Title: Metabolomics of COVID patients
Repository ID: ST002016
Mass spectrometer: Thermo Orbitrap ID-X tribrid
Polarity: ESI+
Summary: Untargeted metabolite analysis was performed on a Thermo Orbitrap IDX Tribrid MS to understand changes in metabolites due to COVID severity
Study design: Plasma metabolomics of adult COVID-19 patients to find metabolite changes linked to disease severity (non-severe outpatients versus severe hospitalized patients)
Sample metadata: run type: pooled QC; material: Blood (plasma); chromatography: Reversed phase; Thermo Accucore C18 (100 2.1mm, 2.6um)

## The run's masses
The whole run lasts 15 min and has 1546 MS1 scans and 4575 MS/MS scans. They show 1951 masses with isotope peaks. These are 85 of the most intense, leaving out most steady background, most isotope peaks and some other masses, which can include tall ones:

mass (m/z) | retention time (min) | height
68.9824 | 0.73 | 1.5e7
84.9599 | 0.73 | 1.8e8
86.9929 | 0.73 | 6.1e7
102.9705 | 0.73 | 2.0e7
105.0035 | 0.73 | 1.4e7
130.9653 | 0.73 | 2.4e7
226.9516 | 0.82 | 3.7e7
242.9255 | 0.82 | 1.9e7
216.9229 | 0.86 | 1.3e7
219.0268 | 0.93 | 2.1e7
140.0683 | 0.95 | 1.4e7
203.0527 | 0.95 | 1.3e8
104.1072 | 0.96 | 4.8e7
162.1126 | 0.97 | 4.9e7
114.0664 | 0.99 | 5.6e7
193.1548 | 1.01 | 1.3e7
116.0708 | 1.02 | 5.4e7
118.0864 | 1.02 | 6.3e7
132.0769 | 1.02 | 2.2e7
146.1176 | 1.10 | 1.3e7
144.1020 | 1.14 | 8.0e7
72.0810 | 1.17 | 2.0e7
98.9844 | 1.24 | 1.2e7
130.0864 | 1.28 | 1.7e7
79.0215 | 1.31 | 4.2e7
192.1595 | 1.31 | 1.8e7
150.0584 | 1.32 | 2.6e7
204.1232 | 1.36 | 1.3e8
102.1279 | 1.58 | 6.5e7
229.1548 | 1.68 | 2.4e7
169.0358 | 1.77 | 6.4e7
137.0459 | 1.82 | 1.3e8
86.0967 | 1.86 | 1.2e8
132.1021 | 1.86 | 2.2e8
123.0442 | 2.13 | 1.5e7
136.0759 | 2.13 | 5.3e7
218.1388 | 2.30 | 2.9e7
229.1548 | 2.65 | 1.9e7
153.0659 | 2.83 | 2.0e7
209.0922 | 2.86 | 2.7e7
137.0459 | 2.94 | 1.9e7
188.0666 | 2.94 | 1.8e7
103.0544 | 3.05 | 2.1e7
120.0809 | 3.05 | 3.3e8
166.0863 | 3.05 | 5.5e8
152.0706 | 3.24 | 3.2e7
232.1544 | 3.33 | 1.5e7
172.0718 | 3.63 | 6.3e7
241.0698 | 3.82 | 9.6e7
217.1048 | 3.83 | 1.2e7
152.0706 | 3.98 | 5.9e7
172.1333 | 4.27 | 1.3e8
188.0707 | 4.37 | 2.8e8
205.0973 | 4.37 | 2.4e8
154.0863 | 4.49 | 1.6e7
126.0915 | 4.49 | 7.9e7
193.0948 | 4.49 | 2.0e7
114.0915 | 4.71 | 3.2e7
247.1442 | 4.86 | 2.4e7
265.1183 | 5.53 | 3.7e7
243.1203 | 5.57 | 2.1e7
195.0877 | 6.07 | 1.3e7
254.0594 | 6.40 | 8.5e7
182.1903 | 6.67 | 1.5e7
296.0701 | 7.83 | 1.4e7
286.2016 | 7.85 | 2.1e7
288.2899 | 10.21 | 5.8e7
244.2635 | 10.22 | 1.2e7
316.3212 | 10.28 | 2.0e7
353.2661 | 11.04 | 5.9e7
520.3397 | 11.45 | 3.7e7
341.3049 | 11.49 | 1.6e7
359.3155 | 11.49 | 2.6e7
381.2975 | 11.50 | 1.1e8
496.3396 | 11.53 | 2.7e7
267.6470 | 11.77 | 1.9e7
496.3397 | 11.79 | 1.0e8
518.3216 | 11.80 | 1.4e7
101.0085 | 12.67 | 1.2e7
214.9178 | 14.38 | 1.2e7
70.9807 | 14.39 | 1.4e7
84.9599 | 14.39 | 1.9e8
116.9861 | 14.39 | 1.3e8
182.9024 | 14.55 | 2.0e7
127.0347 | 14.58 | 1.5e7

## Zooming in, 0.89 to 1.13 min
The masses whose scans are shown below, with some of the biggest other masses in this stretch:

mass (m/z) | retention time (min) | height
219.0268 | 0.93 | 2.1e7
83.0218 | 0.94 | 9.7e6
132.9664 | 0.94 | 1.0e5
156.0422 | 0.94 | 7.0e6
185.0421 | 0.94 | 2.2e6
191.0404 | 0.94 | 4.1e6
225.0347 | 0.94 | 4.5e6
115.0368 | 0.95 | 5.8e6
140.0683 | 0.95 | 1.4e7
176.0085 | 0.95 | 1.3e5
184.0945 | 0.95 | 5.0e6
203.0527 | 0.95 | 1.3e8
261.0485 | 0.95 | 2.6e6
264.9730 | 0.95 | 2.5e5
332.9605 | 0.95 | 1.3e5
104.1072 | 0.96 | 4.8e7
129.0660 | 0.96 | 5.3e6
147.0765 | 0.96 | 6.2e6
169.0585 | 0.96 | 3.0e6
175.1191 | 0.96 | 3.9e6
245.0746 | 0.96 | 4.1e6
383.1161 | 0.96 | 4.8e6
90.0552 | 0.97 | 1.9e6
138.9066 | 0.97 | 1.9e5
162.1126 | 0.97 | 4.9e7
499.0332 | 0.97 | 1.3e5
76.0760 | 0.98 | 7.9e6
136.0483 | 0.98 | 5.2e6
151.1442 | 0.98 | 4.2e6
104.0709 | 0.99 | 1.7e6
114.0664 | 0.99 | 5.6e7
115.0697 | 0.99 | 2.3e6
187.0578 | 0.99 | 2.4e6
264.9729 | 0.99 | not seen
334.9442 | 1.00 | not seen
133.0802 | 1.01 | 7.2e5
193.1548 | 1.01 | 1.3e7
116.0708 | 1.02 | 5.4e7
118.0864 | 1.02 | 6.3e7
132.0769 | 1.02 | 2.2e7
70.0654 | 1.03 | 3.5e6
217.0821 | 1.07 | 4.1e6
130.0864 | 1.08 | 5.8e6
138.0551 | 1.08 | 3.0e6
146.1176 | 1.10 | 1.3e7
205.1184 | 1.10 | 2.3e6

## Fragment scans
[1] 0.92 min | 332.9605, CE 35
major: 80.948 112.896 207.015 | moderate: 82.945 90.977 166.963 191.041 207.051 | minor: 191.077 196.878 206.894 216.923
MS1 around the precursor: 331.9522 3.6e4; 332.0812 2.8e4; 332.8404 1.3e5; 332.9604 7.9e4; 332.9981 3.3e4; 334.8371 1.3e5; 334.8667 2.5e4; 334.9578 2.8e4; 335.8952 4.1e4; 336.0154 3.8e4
Likely inorganic or metal-containing ion. The spectrum may be mixed.

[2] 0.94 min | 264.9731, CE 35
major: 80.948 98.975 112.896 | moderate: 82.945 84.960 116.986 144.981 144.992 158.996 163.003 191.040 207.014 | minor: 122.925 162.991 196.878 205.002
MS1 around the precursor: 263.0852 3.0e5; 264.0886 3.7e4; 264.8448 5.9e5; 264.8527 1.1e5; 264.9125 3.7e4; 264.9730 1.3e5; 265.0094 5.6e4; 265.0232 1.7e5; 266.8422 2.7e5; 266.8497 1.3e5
Likely inorganic or metal-containing ion. The spectrum may be mixed.

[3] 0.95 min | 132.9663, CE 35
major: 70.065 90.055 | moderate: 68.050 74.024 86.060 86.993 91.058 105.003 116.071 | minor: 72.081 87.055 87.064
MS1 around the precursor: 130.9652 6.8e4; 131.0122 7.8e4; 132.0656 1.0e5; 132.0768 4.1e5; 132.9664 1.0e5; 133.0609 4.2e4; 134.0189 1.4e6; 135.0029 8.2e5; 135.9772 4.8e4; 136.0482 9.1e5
No formula scored well. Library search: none.

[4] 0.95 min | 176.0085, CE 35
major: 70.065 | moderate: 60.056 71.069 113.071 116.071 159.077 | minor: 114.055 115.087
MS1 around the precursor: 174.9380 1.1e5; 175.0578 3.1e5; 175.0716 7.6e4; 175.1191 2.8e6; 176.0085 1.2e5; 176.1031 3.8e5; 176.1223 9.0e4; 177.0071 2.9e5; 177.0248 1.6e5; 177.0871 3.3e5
No formula scored well. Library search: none. The spectrum may be mixed.

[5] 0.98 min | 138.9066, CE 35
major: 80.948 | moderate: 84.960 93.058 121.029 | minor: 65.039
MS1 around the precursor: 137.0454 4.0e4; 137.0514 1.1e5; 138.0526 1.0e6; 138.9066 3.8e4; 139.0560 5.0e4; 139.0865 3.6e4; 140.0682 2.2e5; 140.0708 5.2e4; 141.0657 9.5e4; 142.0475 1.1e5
Likely inorganic or metal-containing ion. The spectrum may be mixed.

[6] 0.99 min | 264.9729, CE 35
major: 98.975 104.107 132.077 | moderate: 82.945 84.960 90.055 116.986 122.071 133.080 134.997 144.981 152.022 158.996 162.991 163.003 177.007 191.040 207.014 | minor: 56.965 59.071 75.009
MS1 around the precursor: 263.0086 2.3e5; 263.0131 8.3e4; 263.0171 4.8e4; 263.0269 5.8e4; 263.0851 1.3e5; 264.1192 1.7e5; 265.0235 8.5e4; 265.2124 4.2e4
No formula scored well. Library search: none.

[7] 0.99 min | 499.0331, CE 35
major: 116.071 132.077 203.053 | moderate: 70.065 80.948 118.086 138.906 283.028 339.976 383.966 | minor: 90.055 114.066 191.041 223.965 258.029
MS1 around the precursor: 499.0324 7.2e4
Low-mass fragments fit 118.086 C5H12NO2+, 116.071 C5H10NO2+, 70.065 C4H8N+. No formula scored well. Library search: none.

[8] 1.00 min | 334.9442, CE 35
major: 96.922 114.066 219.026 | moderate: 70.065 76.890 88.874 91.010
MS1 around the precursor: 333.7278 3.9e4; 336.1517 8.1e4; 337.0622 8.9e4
Low-mass fragments fit 114.066 C4H8N3O+, 70.065 C4H8N+. Often a marker: 70.065 (proline immonium); isomers are possible. No formula scored well. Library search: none.

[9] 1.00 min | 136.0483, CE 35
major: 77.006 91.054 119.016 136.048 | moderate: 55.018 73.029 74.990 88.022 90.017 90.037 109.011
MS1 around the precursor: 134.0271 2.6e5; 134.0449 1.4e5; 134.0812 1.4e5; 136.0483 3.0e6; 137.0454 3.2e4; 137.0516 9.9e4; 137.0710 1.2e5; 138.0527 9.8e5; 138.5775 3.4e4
Composition C4H7N3NaO+; not identified further. This ion alone may not settle the call.

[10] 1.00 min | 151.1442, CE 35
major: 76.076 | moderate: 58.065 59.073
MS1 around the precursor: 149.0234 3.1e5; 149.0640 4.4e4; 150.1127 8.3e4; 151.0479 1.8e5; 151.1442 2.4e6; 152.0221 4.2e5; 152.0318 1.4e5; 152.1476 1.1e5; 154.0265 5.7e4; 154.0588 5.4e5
Composition C6H19N2O2+; not identified further. Likely class: Organonitrogen compounds.

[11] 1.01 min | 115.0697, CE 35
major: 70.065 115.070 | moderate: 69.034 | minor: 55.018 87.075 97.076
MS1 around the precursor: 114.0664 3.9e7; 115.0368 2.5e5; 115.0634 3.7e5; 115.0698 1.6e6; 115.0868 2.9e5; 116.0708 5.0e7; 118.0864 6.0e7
No formula scored well. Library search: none.

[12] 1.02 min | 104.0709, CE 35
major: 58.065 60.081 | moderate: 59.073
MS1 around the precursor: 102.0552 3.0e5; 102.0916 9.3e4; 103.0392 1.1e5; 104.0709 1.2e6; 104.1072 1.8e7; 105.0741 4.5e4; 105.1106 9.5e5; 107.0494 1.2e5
Losses from the precursor: CO2 to 60.081, CH2O2 to 58.065. Likely formula C4H9NO2 ([M+H]+, ion C4H10NO2+). The spectrum may be mixed.

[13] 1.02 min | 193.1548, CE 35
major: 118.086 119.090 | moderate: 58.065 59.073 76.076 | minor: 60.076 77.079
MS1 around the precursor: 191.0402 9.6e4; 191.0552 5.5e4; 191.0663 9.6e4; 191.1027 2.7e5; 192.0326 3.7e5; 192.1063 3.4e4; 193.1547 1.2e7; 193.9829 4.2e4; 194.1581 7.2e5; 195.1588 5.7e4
Tentative composition C8H21N2O3+. This ion alone may not settle the call. Some main peaks are unassigned, so the spectrum may be mixed.

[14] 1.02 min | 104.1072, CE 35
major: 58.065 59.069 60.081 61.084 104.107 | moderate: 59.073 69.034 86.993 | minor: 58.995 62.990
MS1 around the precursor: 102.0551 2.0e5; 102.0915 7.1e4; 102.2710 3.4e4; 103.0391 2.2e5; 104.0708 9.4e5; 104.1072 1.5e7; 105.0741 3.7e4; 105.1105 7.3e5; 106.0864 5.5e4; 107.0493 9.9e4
Losses from the precursor: C2H6O to 58.065. C5H14NO, seen as [M]+; assigned to Choline, C[N+](C)(C)CCO.

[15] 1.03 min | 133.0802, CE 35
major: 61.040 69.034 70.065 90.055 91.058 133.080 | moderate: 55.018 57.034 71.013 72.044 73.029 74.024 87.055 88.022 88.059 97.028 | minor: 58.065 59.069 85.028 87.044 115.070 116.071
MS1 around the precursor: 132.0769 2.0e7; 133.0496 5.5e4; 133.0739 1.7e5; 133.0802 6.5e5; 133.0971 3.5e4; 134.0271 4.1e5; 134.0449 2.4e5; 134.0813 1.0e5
Losses from the precursor: C2H7N to 88.022. Composition C4H10N3O2+; not identified further. The selected precursor is its M+1 isotope peak.

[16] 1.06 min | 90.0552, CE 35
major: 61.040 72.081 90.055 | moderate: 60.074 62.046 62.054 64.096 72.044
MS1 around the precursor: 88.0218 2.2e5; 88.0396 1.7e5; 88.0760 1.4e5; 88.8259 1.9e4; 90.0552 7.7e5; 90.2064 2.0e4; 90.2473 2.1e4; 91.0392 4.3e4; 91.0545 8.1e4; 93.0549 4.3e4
Losses from the precursor: H2O to 72.044. Composition C3H8NO2+; not identified further. This scan alone may not settle the call.

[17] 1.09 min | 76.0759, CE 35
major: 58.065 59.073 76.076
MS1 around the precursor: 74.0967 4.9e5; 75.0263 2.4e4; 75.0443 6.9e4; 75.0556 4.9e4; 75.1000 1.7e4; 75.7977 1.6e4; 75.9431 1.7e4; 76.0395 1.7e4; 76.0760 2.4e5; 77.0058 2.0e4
Appears at about the same time as scan 10, whose fragments include this mass, so it may be a piece broken off in the ion source. Going by this scan only: Losses from the precursor: H2O to 58.065. [M+H]+ of C3H9NO, probably Trimethylamine N-oxide, C[N+](C)(C)[O-]. Likely class: Organonitrogen compounds.
Chance of each structure for C3H9NO [M+H]+: Trimethylamine N-oxide, C[N+](C)(C)[O-] 0.90; none of these 0.10

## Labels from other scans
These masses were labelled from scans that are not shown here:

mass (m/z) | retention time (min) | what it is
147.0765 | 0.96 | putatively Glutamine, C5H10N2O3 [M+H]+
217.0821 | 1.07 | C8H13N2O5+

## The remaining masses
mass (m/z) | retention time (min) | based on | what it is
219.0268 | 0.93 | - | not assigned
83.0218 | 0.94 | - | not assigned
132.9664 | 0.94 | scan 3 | not assigned
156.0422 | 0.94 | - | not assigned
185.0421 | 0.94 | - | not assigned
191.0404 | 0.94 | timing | probably [M+2Na-H]+ of the molecule that gives 147.0765 (putatively Glutamine)
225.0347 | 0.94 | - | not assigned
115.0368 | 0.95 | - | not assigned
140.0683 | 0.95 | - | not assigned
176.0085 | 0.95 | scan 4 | not assigned
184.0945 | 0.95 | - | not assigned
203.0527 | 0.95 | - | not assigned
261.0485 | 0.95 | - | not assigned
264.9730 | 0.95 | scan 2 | probably an inorganic or metal-containing ion
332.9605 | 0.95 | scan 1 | probably an inorganic or metal-containing ion
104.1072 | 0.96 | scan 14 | likely Choline, C5H14NO [M]+
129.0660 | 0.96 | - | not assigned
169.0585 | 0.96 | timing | probably [M+Na]+ of the molecule that gives 147.0765 (putatively Glutamine)
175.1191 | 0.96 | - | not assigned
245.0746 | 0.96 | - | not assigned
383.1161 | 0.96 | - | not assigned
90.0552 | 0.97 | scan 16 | probably C3H8NO2+
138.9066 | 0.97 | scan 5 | probably an inorganic or metal-containing ion
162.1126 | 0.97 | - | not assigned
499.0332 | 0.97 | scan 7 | not assigned
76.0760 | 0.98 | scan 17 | likely Trimethylamine N-oxide, C3H9NO [M+H]+
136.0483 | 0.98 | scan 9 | probably C4H7N3NaO+
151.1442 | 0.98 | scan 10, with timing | probably [2M+H]+ of the molecule that gives 76.0760 (likely Trimethylamine N-oxide)
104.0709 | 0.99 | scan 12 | probably C4H9NO2 [M+H]+ (the spectrum may be mixed)
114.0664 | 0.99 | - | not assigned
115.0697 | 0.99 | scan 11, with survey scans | probably an isotope peak of 114.0664
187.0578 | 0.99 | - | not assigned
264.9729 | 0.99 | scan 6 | not assigned
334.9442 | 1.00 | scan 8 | not assigned
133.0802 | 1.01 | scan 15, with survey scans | probably an isotope peak of 132.0769
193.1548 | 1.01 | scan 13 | tentatively C8H21N2O3+ (the spectrum may be mixed)
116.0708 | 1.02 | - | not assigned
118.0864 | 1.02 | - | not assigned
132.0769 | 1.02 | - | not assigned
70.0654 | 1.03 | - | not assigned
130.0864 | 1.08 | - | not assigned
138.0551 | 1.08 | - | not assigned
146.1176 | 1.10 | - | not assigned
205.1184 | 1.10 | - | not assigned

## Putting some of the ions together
- At 0.96 min, 3 masses probably come from one molecule, putatively Glutamine (C5H10N2O3): 147.0765 [M+H]+, 169.0585 [M+Na]+ and 191.0404 [M+2Na-H]+.
- At 0.98 min, 2 masses probably come from one molecule, likely Trimethylamine N-oxide (C3H9NO): 76.0760 [M+H]+ and 151.1442 [2M+H]+.